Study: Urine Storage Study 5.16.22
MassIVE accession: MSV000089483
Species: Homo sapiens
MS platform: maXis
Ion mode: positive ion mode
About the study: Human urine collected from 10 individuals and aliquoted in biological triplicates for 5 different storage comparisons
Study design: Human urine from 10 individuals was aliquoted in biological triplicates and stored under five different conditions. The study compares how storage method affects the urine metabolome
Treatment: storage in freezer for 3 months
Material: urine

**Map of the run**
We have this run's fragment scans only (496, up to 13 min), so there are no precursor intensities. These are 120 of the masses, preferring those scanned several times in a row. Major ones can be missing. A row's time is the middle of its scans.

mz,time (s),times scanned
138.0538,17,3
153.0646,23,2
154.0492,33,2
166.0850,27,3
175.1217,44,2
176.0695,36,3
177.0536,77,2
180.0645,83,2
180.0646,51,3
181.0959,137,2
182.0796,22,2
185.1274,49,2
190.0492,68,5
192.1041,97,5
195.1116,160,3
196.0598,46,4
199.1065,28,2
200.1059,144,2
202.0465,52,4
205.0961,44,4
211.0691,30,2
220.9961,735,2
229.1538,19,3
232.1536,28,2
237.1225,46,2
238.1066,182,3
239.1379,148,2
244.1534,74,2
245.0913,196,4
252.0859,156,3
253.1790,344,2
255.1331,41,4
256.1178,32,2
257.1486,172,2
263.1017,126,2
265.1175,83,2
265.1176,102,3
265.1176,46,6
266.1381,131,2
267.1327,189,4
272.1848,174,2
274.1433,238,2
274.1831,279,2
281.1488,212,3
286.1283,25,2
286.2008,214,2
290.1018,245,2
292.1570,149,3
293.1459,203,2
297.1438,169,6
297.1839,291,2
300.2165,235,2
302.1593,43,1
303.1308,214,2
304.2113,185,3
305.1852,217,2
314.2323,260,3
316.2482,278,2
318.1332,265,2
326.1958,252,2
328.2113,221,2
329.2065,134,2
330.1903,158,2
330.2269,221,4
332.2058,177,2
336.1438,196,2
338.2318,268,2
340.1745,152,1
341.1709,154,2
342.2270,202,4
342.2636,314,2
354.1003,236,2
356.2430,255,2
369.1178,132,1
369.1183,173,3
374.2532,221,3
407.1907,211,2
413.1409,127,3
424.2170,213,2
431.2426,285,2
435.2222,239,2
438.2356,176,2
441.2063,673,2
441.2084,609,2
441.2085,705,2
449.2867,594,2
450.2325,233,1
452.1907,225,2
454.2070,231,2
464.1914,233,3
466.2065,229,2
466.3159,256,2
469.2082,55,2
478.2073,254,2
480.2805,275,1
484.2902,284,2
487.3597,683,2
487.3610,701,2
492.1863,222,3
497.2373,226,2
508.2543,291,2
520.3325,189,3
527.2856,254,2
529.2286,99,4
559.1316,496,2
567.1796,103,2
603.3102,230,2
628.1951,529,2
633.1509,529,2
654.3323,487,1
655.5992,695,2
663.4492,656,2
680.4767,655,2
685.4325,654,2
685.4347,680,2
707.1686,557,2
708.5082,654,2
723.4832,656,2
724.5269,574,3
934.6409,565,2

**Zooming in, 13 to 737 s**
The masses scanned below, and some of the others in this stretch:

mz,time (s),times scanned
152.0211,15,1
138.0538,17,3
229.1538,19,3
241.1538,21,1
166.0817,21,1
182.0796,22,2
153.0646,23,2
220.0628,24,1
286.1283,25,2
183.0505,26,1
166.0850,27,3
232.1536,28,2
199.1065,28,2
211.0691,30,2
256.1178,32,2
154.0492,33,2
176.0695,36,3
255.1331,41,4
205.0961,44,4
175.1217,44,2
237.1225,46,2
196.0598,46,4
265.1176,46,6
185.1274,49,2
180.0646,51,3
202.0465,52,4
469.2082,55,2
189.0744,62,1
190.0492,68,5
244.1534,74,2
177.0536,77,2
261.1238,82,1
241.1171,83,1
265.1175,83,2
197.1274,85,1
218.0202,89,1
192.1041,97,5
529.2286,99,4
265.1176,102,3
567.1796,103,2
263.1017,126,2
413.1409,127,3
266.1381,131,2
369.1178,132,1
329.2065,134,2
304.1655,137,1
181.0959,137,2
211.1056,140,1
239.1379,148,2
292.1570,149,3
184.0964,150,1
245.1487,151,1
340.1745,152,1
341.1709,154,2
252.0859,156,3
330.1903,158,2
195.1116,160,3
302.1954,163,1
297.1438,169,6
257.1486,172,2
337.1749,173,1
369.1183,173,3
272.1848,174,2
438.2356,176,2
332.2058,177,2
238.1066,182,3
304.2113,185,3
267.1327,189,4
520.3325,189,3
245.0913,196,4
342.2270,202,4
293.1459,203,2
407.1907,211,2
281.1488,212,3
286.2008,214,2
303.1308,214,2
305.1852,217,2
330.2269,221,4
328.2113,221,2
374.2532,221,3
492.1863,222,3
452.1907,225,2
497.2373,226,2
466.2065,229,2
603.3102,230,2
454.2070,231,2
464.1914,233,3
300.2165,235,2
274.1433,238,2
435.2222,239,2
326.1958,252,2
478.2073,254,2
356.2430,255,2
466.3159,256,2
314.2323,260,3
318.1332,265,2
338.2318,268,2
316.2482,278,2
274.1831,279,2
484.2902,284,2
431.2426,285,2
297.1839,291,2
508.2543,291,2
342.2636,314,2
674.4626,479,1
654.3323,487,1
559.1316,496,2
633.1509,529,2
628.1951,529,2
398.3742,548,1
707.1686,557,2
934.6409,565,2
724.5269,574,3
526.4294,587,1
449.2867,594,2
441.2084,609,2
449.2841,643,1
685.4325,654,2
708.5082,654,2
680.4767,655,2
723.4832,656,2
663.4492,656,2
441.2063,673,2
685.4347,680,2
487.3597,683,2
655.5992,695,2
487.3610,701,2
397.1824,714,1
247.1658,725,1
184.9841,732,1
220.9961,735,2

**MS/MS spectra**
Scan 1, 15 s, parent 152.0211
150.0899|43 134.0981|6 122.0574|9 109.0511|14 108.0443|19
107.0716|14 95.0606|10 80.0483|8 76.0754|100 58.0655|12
No confident formula. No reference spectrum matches.

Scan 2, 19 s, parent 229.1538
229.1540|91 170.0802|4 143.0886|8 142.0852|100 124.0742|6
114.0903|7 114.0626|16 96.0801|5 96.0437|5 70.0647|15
[M]+ of C11H21N2O3; best candidate, uncertain: Tmap, CC(C(=O)N1CCCC1C(=O)[O-])[N+](C)(C)C.
Structure candidates, most likely first: Tmap, CC(C(=O)N1CCCC1C(=O)[O-])[N+](C)(C)C as [M]+: 0.66; C[N+](C)(C)CCC(=O)N1CCCC1C(=O)O as [M]+ (in silico): 0.03; something else: 0.31

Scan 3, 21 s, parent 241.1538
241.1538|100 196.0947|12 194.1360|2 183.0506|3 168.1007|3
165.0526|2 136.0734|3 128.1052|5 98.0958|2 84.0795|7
Neutral losses: C2H7N to 196.0947. Best ion formula, uncertain: C12H21N2O3+. A better scan would help confirm this.

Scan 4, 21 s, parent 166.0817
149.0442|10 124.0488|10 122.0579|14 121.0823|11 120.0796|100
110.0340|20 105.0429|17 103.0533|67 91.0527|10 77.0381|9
Likely siloxane background ion. A better scan would help confirm this.

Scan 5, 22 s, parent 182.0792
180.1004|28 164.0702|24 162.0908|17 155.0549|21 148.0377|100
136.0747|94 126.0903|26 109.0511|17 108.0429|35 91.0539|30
C9H12NO3+; most likely C9H11NO3 as [M+H]+. No structure assigned.
Structure candidates for C9H11NO3 [M+H]+, most likely first: Tyrosine, NC(Cc1ccc(O)cc1)C(=O)O: 0.35; something else: 0.65

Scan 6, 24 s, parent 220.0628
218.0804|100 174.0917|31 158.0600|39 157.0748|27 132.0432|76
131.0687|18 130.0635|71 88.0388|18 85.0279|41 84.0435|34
Likely calcium adduct ion: CaC8H12N4O+.

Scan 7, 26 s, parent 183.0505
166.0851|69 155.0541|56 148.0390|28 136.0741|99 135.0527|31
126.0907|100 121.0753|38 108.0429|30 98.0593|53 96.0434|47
Neutral losses: CO to 155.0541. Peaks explained: 155.0541 C5H7N4O2+, 96.0434 C5H6NO+. C6H7N4O3+; most likely C6H6N4O3 as [M+H]+. No structure assigned. Some main peaks are unassigned, so the spectrum may be mixed.

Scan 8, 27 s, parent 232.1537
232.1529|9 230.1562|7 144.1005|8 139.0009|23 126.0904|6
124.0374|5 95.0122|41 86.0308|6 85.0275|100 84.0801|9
The ion is C11H22NO4+. A better scan would help confirm this.

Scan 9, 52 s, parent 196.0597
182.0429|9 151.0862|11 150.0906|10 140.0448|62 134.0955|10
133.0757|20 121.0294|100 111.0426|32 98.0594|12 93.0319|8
The ion is C9H10NO4+. A better scan would help confirm this.

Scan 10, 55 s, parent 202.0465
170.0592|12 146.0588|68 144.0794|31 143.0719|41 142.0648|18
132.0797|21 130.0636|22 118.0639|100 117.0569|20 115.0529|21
Best ion formula, uncertain: C9H9NNaO3+. May be an in-source fragment.

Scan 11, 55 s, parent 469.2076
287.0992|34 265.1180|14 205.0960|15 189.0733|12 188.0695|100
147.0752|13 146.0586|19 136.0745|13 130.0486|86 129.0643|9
Best ion formula, uncertain: C24H29N4O6+. Class: Carboxylic acids and derivatives. A better scan would help confirm this.

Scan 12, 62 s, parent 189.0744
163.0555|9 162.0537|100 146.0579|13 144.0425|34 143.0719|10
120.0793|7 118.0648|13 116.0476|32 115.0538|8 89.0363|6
Fragments with one fitting formula: 115.0538 C9H7+. No confident formula. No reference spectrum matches.

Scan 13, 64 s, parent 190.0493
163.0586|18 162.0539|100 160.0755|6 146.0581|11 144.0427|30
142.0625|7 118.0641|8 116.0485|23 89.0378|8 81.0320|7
Neutral losses: CO to 162.0539, CO2 to 146.0581, CH2O2 to 144.0427, C2H2O3 to 116.0485. Fragment formulas: 162.0539 C9H8NO2+, 146.0581 C9H8NO+, 144.0427 C9H6NO+, 116.0485 C8H6N+. [M+H]+ of C10H7NO3, probably Kynurenic acid, O=C(O)c1cc(=O)c2ccccc2[nH]1. Class: Quinolines and derivatives.
Structure candidates for C10H7NO3 [M+H]+, most likely first: Kynurenic acid, O=C(O)c1cc(=O)c2ccccc2[nH]1: 0.76; 8-hydroxy-2-quinolinecarboxylic acid, O=C(O)c1ccc2cccc(O)c2n1: 0.05; something else: 0.19

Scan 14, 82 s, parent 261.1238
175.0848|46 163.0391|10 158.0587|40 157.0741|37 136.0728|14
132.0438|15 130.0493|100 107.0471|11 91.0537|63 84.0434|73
Fragments with one fitting formula: 130.0493 C5H8NO3+, 91.0537 C7H7+. Tentative formulas, best first: C14H17N2O3+ 0.43. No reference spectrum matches.

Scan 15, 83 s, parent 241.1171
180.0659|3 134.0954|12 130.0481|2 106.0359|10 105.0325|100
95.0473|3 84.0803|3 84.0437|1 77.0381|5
Best ion formula, uncertain: C11H17N2O4+.

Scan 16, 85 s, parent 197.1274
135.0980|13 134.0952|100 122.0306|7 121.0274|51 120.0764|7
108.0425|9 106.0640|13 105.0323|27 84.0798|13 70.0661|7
Neutral losses: C3H9NO2 to 106.0640. [M+H]+ of C10H16N2O2; best candidate, uncertain: alpha-Amino-1H-pyrrole-1-hexanoic acid, NC(CCCCn1cccc1)C(=O)O. Class: Carboxylic acids and derivatives.
Structure candidates for C10H16N2O2 [M+H]+, most likely first: alpha-Amino-1H-pyrrole-1-hexanoic acid, NC(CCCCn1cccc1)C(=O)O: 0.52; 2-amino-6-(1H-pyrrol-2-yl)hexanoic acid, NC(CCCCc1ccc[nH]1)C(=O)O: 0.05; something else: 0.43

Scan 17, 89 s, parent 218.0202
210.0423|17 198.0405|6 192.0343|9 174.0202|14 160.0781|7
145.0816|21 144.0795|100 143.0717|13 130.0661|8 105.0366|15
Best ion formula, uncertain: C9H9KNO3+. This ion alone may not settle the call. Some main peaks are unassigned, so the spectrum may be mixed.

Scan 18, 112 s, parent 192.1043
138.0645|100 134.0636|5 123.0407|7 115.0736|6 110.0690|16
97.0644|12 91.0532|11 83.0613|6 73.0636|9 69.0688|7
Best ion formula, uncertain: C8H18NO2S+. The call may need more than this one scan. Some main peaks are unassigned, so the spectrum may be mixed.

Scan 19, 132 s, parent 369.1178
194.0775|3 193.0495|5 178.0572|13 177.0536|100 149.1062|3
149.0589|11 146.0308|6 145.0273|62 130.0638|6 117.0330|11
Fragments: 177.0536 C10H9O3+, 145.0273 C9H5O2+. [M+H]+ of C17H20O9; best candidate, uncertain: 3-O-Feruloylquinic acid, COc1cc(C=CC(=O)OC2CC(O)(C(=O)O)CC(O)C2O)ccc1O.
Structure candidates for C17H20O9 [M+H]+, most likely first: 3-O-Feruloylquinic acid, COc1cc(C=CC(=O)OC2CC(O)(C(=O)O)CC(O)C2O)ccc1O: 0.68; COc1ccc(C=CC(=O)OC2CC(O)(C(=O)O)CC(O)C2O)cc1O: 0.08; 4-Feruloylquinic acid, COc1cc(C=CC(=O)OC2C(O)CC(O)(C(=O)O)CC2O)ccc1O: 0.04; something else: 0.20

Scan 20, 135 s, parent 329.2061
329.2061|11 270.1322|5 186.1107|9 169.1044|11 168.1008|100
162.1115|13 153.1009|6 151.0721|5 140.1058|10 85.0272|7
Fragment formulas: 186.1107 C9H16NO3+, 168.1008 C9H14NO2+, 162.1115 C7H16NO3+, 140.1058 C8H14NO+. C16H29N2O5+; most likely C16H28N2O5 as [M+H]+. No structure assigned.
Structure candidates for C16H28N2O5 [M+H]+, most likely first: C[N+](C)(C)CC(CC(=O)[O-])OC(=O)CCC(=O)N1CCCCC1 (in silico): 0.18; something else: 0.82

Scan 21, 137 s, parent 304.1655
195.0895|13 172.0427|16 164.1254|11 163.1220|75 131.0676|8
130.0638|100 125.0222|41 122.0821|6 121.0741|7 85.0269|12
Tentative formulas, best first: C16H22N3O3+ 0.51. The first would be C16H21N3O3 as [M+H]+. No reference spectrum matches.

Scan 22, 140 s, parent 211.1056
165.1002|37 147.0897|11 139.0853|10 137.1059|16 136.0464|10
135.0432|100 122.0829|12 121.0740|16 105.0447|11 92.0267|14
Neutral losses: CH2O2 to 165.1002, CH2O2 + H2O to 147.0897, C2H2O3 to 137.1059. Tentative formulas, best first: C10H15N2O3+ 0.53. The first would be C10H14N2O3 as [M+H]+. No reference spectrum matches.

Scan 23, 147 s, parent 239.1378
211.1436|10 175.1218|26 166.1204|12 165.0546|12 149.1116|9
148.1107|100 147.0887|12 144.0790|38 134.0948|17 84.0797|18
Neutral losses: CH2O2 + H2O to 175.1218. C12H19N2O3+; most likely C12H18N2O3 as [M+H]+. No structure assigned.

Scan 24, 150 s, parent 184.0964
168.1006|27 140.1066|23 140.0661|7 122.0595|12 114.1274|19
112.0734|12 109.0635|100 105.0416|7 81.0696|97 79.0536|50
Neutral losses: CO2 to 140.1066, C2H5NO2 to 109.0635. C9H14NO3+; most likely C9H13NO3 as [M+H]+. No structure assigned. Class: Carboxylic acids and derivatives.
Structure candidates for C9H13NO3 [M+H]+, most likely first: 3,4,5,6-Tetrahydrohippurate, O=C(O)CNC(=O)C1=CCCCC1: 0.16; O=C(O)CNC(=O)C=C1CCCC1 (in silico): 0.04; something else: 0.80

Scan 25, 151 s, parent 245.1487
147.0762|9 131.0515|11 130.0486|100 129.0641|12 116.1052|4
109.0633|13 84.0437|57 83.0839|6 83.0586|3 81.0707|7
Assigned ions: 147.0762 C5H11N2O3+, 130.0486 C5H8NO3+, 129.0641 C5H9N2O2+, 109.0633 C7H9O+, 84.0437 C4H6NO+, 81.0707 C6H9+. [M+H]+ of C11H20N2O4, probably hexanoylglutamine, CCCCCC(=O)NC(CCC(N)=O)C(=O)O. Class: Carboxylic acids and derivatives.
Structure candidates for C11H20N2O4 [M+H]+, most likely first: hexanoylglutamine, CCCCCC(=O)NC(CCC(N)=O)C(=O)O: 0.76; something else: 0.24

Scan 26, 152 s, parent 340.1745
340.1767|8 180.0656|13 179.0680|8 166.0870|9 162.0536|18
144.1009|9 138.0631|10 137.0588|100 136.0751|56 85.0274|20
Assigned ions: 162.0536 C9H8NO2+, 137.0588 C8H9O2+, 136.0751 C8H10NO+, 85.0274 C4H5O2+. C17H26NO6+; most likely C17H25NO6 as [M+H]+. No structure assigned.
Structure candidates for C17H25NO6 [M+H]+, most likely first: COc1cc(CCC(=O)OC(CC(=O)[O-])C[N+](C)(C)C)ccc1O (in silico): 0.13; something else: 0.87

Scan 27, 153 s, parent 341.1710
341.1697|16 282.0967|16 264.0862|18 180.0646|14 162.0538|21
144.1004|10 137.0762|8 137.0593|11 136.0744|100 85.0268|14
Neutral losses: C3H9N to 282.0967. Tentative formulas, best first: C16H25N2O6+ 0.14. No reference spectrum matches.

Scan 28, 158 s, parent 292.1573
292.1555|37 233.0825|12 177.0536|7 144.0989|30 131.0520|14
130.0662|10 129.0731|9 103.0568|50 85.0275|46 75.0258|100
Neutral losses: C3H9N to 233.0825. Peaks explained: 103.0568 C5H11S+, 75.0258 C3H7S+. Best ion formula, uncertain: C13H26NO4S+.

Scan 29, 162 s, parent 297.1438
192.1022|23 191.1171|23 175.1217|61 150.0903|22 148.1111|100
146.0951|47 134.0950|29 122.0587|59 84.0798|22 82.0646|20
C14H21N2O5+; most likely C14H20N2O5 as [M+H]+. No structure assigned. Class: Carboxylic acids and derivatives.
Structure candidates for C14H20N2O5 [M+H]+, most likely first: CC(=O)NC(CCCCn1c(C=O)ccc1CO)C(=O)O (in silico): 0.06; CC(=O)OCc1ccc(C=O)n1CCCCC(N)C(=O)O (in silico): 0.06; something else: 0.88

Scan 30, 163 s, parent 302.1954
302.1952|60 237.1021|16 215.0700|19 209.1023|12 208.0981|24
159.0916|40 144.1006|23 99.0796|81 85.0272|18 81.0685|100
C15H28NO5+; most likely C15H27NO5 as [M+H]+. No structure assigned. A better scan would help confirm this.
Structure candidates for C15H27NO5 [M+H]+, most likely first: CC1CCCC(CC(=O)OC(CC(=O)[O-])C[N+](C)(C)C)O1 (in silico): 0.11; CCC1CCC(CC(=O)OC(CC(=O)[O-])C[N+](C)(C)C)O1 (in silico): 0.03; something else: 0.86

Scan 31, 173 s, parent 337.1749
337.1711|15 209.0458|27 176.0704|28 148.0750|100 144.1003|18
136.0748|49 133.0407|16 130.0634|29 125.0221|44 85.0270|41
Best ion formula, uncertain: C17H25N2O5+.

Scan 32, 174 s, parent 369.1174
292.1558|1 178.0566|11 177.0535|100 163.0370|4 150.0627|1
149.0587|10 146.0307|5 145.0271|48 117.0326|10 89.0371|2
[M+H]+ of C17H20O9; best candidate, uncertain: 3-O-Feruloylquinic acid, COc1cc(C=CC(=O)OC2CC(O)(C(=O)O)CC(O)C2O)ccc1O. Class: Organooxygen compounds.
Structure candidates for C17H20O9 [M+H]+, most likely first: 3-O-Feruloylquinic acid, COc1cc(C=CC(=O)OC2CC(O)(C(=O)O)CC(O)C2O)ccc1O: 0.69; COc1ccc(C=CC(=O)OC2CC(O)(C(=O)O)CC(O)C2O)cc1O: 0.08; 4-Feruloylquinic acid, COc1cc(C=CC(=O)OC2C(O)CC(O)(C(=O)O)CC2O)ccc1O: 0.04; something else: 0.19

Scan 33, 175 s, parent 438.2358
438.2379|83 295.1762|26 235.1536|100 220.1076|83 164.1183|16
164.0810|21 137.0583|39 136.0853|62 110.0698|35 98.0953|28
Neutral losses: C8H13NO5 to 235.1536. Fragments with one fitting formula: 98.0953 C6H12N+. No confident formula. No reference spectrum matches.

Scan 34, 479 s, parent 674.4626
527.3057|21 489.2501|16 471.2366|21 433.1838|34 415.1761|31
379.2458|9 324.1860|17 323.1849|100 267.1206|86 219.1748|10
Assigned product ions: 433.1838 C23H29O8+, 379.2458 C22H35O5+, 323.1849 C18H27O5+, 267.1206 C14H19O5+. [M+NH4]+ of C39H60O8, probably CC(C)(C)c1cc(CCC(=O)OCC(CO)(CO)COC(=O)CCc2cc(C(C)(C)C)c(O)c(C(C)(C)C)c2)cc(C(C)(C)C)c1O.
Structure candidates for C39H60O8 [M+NH4]+, most likely first: CC(C)(C)c1cc(CCC(=O)OCC(CO)(CO)COC(=O)CCc2cc(C(C)(C)C)c(O)c(C(C)(C)C)c2)cc(C(C)(C)C)c1O: 0.78; something else: 0.22

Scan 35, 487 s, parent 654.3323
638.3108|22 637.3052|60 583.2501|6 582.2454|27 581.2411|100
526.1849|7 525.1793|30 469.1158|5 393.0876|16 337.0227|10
Neutral losses: NH3 to 637.3052. Tentative formulas, best first: C29H52NO15+ 0.36. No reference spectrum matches.

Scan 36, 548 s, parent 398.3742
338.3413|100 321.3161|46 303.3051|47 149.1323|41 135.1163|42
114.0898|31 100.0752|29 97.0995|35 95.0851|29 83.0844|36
Fragments with one fitting formula: 149.1323 C11H17+, 135.1163 C10H15+, 97.0995 C7H13+, 95.0851 C7H11+, 83.0844 C6H11+. No confident formula. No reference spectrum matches.

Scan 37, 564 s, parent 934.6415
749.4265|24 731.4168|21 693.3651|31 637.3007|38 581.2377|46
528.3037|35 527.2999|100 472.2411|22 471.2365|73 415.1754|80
Best ion formula, uncertain: C56H88NO10+. A better scan would help confirm this.

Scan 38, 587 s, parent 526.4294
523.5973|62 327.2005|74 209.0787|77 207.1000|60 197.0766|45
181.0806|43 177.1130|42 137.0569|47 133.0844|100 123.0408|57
Best ion formula, uncertain: C27H60NO8+. The call may need more than this one scan.

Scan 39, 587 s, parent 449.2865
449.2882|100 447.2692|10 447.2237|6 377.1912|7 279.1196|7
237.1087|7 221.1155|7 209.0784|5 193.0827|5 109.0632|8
The ion is C24H42NaO6+. This ion alone may not settle the call.

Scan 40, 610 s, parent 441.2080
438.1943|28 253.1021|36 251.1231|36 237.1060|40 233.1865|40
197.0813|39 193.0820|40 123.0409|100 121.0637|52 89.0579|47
Fragments with one fitting formula: 89.0579 C4H9O2+. No confident formula. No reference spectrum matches.

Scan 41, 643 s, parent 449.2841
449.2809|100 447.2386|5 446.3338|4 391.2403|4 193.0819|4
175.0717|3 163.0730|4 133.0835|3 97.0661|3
C24H42NaO6+; most likely C24H42O6 as [M+Na]+. No structure assigned. This ion alone may not settle the call.

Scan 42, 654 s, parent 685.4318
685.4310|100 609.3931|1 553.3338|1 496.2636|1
Best ion formula, uncertain: C42H63NaO4P+. This ion alone may not settle the call.

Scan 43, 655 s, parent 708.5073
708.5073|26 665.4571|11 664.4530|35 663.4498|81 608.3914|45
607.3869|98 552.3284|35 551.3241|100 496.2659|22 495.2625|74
Neutral losses: C2H7N to 663.4498. Tentative formulas, best first: C37H76NO7P2+ 0.15. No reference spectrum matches.

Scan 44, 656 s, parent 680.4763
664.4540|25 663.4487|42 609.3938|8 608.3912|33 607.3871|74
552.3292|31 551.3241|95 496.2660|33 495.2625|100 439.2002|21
Neutral losses: NH3 to 663.4487. [M+NH4]+ of C42H63O4P, probably Tris(2,4-di-tert-butylphenyl)phosphate, CC(C)(C)c1ccc(OP(=O)(Oc2ccc(C(C)(C)C)cc2C(C)(C)C)Oc2ccc(C(C)(C)C)cc2C(C)(C)C)c(C(C)(C)C)c1.
Structure candidates for C42H63O4P [M+NH4]+, most likely first: Tris(2,4-di-tert-butylphenyl)phosphate, CC(C)(C)c1ccc(OP(=O)(Oc2ccc(C(C)(C)C)cc2C(C)(C)C)Oc2ccc(C(C)(C)C)cc2C(C)(C)C)c(C(C)(C)C)c1: 0.80; something else: 0.20

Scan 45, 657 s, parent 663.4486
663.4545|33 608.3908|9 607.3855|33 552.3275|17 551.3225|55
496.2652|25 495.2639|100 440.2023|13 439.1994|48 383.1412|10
Elutes with scan 44, and together they fit one molecule, C42H63O4P, as [M+NH4]+ there and [M+H]+ here. Formula C42H63O4P, ion [M+H]+. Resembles Tris(2,4-di-tert-butylphenyl)phosphate (CC(C)(C)c1ccc(OP(=O)(Oc2ccc(C(C)(C)C)cc2C(C)(C)C)Oc2ccc(C(C)(C)C)cc2C(C)(C)C)c(C(C)(C)C)c1) but not peak for peak; possibly an isomer.

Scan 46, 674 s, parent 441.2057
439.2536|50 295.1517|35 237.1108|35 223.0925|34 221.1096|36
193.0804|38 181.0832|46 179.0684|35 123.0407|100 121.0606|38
C20H34NaO9+; most likely C20H34O9 as [M+Na]+. No structure assigned. A better scan would help confirm this.

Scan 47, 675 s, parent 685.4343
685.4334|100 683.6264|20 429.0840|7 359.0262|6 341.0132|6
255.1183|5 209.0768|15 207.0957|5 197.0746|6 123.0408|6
Likely siloxane background ion. A better scan would help confirm this.

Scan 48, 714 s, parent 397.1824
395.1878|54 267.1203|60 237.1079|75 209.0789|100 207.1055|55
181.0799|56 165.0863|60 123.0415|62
C18H30NaO8+; most likely C18H30O8 as [M+Na]+. No structure assigned. A better scan would help confirm this.

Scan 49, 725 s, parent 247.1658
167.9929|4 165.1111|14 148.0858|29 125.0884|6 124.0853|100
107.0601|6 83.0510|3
Best ion formula, uncertain: C12H19N6+.

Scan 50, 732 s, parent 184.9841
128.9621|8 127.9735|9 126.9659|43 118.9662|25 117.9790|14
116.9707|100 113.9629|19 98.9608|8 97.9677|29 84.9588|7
Likely inorganic or metal-containing ion.

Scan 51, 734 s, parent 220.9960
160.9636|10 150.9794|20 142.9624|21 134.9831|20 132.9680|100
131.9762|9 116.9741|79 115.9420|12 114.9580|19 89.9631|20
Likely inorganic or metal-containing ion.

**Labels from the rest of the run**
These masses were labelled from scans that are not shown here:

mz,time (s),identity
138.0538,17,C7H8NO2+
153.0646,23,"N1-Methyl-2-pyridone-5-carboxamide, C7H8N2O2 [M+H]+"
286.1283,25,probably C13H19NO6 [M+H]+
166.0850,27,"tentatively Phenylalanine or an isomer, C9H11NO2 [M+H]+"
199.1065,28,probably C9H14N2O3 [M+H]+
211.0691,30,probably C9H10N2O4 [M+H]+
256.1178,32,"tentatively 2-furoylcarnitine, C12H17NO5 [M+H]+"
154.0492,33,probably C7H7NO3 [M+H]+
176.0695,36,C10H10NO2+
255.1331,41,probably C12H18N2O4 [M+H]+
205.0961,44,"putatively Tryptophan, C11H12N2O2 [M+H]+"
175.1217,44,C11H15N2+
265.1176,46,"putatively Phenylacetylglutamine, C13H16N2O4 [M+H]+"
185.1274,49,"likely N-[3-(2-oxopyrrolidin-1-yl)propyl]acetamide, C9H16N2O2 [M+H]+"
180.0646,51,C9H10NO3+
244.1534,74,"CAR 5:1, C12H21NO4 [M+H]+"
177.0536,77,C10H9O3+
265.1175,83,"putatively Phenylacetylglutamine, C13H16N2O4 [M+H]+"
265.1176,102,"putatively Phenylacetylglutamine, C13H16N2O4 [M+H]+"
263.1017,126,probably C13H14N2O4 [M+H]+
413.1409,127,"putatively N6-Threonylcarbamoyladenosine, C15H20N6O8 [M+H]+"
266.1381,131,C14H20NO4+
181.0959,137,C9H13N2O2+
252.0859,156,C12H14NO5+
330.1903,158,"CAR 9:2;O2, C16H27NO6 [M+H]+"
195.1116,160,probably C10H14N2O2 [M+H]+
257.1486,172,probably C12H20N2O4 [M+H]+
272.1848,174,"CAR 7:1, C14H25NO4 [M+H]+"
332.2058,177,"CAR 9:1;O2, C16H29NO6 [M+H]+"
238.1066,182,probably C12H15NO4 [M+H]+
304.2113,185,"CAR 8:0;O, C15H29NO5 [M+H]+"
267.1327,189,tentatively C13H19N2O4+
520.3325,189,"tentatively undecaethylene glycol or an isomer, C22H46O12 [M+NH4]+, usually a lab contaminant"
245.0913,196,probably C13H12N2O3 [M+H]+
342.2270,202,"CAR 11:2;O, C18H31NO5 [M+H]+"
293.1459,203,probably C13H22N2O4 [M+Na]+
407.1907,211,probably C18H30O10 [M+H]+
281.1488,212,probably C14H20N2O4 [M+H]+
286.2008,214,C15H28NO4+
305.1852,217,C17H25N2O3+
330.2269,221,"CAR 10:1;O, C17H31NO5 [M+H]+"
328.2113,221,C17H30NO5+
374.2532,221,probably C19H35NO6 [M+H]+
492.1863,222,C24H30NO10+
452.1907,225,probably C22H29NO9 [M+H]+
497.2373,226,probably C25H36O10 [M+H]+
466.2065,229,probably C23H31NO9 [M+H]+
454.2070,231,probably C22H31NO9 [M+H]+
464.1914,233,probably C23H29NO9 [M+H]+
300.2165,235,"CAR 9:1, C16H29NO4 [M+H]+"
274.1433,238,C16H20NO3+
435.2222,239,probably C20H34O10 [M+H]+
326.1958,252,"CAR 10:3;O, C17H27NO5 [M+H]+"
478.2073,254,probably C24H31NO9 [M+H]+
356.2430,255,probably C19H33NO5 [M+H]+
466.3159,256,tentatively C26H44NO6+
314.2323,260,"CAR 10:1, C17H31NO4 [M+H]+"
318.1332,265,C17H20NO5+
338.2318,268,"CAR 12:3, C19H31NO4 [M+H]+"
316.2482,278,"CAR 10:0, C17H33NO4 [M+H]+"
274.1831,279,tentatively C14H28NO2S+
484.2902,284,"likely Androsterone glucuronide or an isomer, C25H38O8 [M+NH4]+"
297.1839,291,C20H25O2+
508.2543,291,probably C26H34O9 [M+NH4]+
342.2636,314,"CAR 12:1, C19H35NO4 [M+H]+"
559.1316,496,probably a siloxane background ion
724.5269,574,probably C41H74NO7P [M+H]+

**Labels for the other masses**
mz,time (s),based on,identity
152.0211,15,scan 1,unknown
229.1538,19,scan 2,"tentatively Tmap, C11H21N2O3 [M]+"
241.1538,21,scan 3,tentatively C12H21N2O3+
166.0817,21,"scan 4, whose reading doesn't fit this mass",unknown
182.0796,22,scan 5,probably C9H11NO3 [M+H]+
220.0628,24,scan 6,probably a calcium adduct ion
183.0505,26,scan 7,probably C6H6N4O3 [M+H]+ (the spectrum may be mixed)
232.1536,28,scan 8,probably C11H22NO4+
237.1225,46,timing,probably [M+H-H2O]+ of the molecule that gives 255.1331 (C12H18N2O4)
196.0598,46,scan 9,probably C9H10NO4+
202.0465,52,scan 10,tentatively C9H9NNaO3+
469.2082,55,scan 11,tentatively C24H29N4O6+
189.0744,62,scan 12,unknown
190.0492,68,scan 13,"likely Kynurenic acid, C10H7NO3 [M+H]+"
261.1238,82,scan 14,unknown
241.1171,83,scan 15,tentatively C11H17N2O4+
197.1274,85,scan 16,"tentatively alpha-Amino-1H-pyrrole-1-hexanoic acid, C10H16N2O2 [M+H]+"
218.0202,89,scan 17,tentatively C9H9KNO3+ (the spectrum may be mixed)
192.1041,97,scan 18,tentatively C8H18NO2S+ (the spectrum may be mixed)
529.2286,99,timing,probably [2M+H]+ of the molecule that gives 265.1176 (putatively Phenylacetylglutamine)
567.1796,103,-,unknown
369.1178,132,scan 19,"tentatively 3-O-Feruloylquinic acid, C17H20O9 [M+H]+"
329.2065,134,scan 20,probably C16H28N2O5 [M+H]+
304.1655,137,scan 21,unknown
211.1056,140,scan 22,unknown
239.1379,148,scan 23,probably C12H18N2O3 [M+H]+
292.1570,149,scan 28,tentatively C13H26NO4S+
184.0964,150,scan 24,probably C9H13NO3 [M+H]+
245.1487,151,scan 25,"likely hexanoylglutamine, C11H20N2O4 [M+H]+"
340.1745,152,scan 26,probably C17H25NO6 [M+H]+
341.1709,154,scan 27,unknown
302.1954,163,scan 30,probably C15H27NO5 [M+H]+
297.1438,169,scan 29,probably C14H20N2O5 [M+H]+
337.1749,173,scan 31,tentatively C17H25N2O5+
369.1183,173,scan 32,"tentatively 3-O-Feruloylquinic acid, C17H20O9 [M+H]+"
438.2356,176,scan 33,unknown
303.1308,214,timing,probably [M+Na]+ of the molecule that gives 281.1488 (C14H20N2O4)
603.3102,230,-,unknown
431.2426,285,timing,probably [M+H-2H2O]+ of the molecule that gives 484.2902 (likely Androsterone glucuronide or an isomer)
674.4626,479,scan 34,"likely CC(C)(C)c1cc(CCC(=O)OCC(CO)(CO)COC(=O)CCc2cc(C(C)(C)C)c(O)c(C(C)(C)C)c2)cc(C(C)(C)C)c1O, C39H60O8 [M+NH4]+, usually a lab contaminant"
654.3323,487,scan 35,unknown
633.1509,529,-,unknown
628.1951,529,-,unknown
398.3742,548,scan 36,unknown
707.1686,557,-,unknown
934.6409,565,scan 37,tentatively C56H88NO10+
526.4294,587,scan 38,tentatively C27H60NO8+
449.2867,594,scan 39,probably C24H42NaO6+
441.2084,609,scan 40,unknown
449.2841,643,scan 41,probably C24H42O6 [M+Na]+
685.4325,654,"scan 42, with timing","probably [M+Na]+ of the molecule that gives 680.4767 (likely Tris(2,4-di-tert-butylphenyl)phosphate), usually a lab contaminant"
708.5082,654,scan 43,unknown
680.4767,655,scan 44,"likely Tris(2,4-di-tert-butylphenyl)phosphate, C42H63O4P [M+NH4]+, usually a lab contaminant"
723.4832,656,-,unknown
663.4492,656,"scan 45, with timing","probably [M+H]+ of the molecule that gives 680.4767 (likely Tris(2,4-di-tert-butylphenyl)phosphate), usually a lab contaminant"
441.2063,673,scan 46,probably C20H34O9 [M+Na]+
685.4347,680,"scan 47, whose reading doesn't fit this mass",unknown
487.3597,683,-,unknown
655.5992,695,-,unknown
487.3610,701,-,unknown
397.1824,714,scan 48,probably C18H30O8 [M+Na]+
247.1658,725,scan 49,tentatively C12H19N6+
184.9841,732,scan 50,probably an inorganic or metal-containing ion
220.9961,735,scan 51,probably an inorganic or metal-containing ion

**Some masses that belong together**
- At 41 s, 2 masses probably come from one molecule, C12H18N2O4: 255.1331 [M+H]+ and 237.1225 [M+H-H2O]+.
- At 102 s, 2 masses probably come from one molecule, putatively Phenylacetylglutamine (C13H16N2O4): 265.1176 [M+H]+ and 529.2286 [2M+H]+.
- At 212 s, 2 masses probably come from one molecule, C14H20N2O4: 281.1488 [M+H]+ and 303.1308 [M+Na]+.
- At 284 s, 2 masses probably come from one molecule, likely Androsterone glucuronide or an isomer (C25H38O8): 484.2902 [M+NH4]+ and 431.2426 [M+H-2H2O]+.
- At 655 s, 3 masses probably come from one molecule, likely Tris(2,4-di-tert-butylphenyl)phosphate (C42H63O4P), usually a lab contaminant: 680.4767 [M+NH4]+, 663.4492 [M+H]+ and 685.4325 [M+Na]+.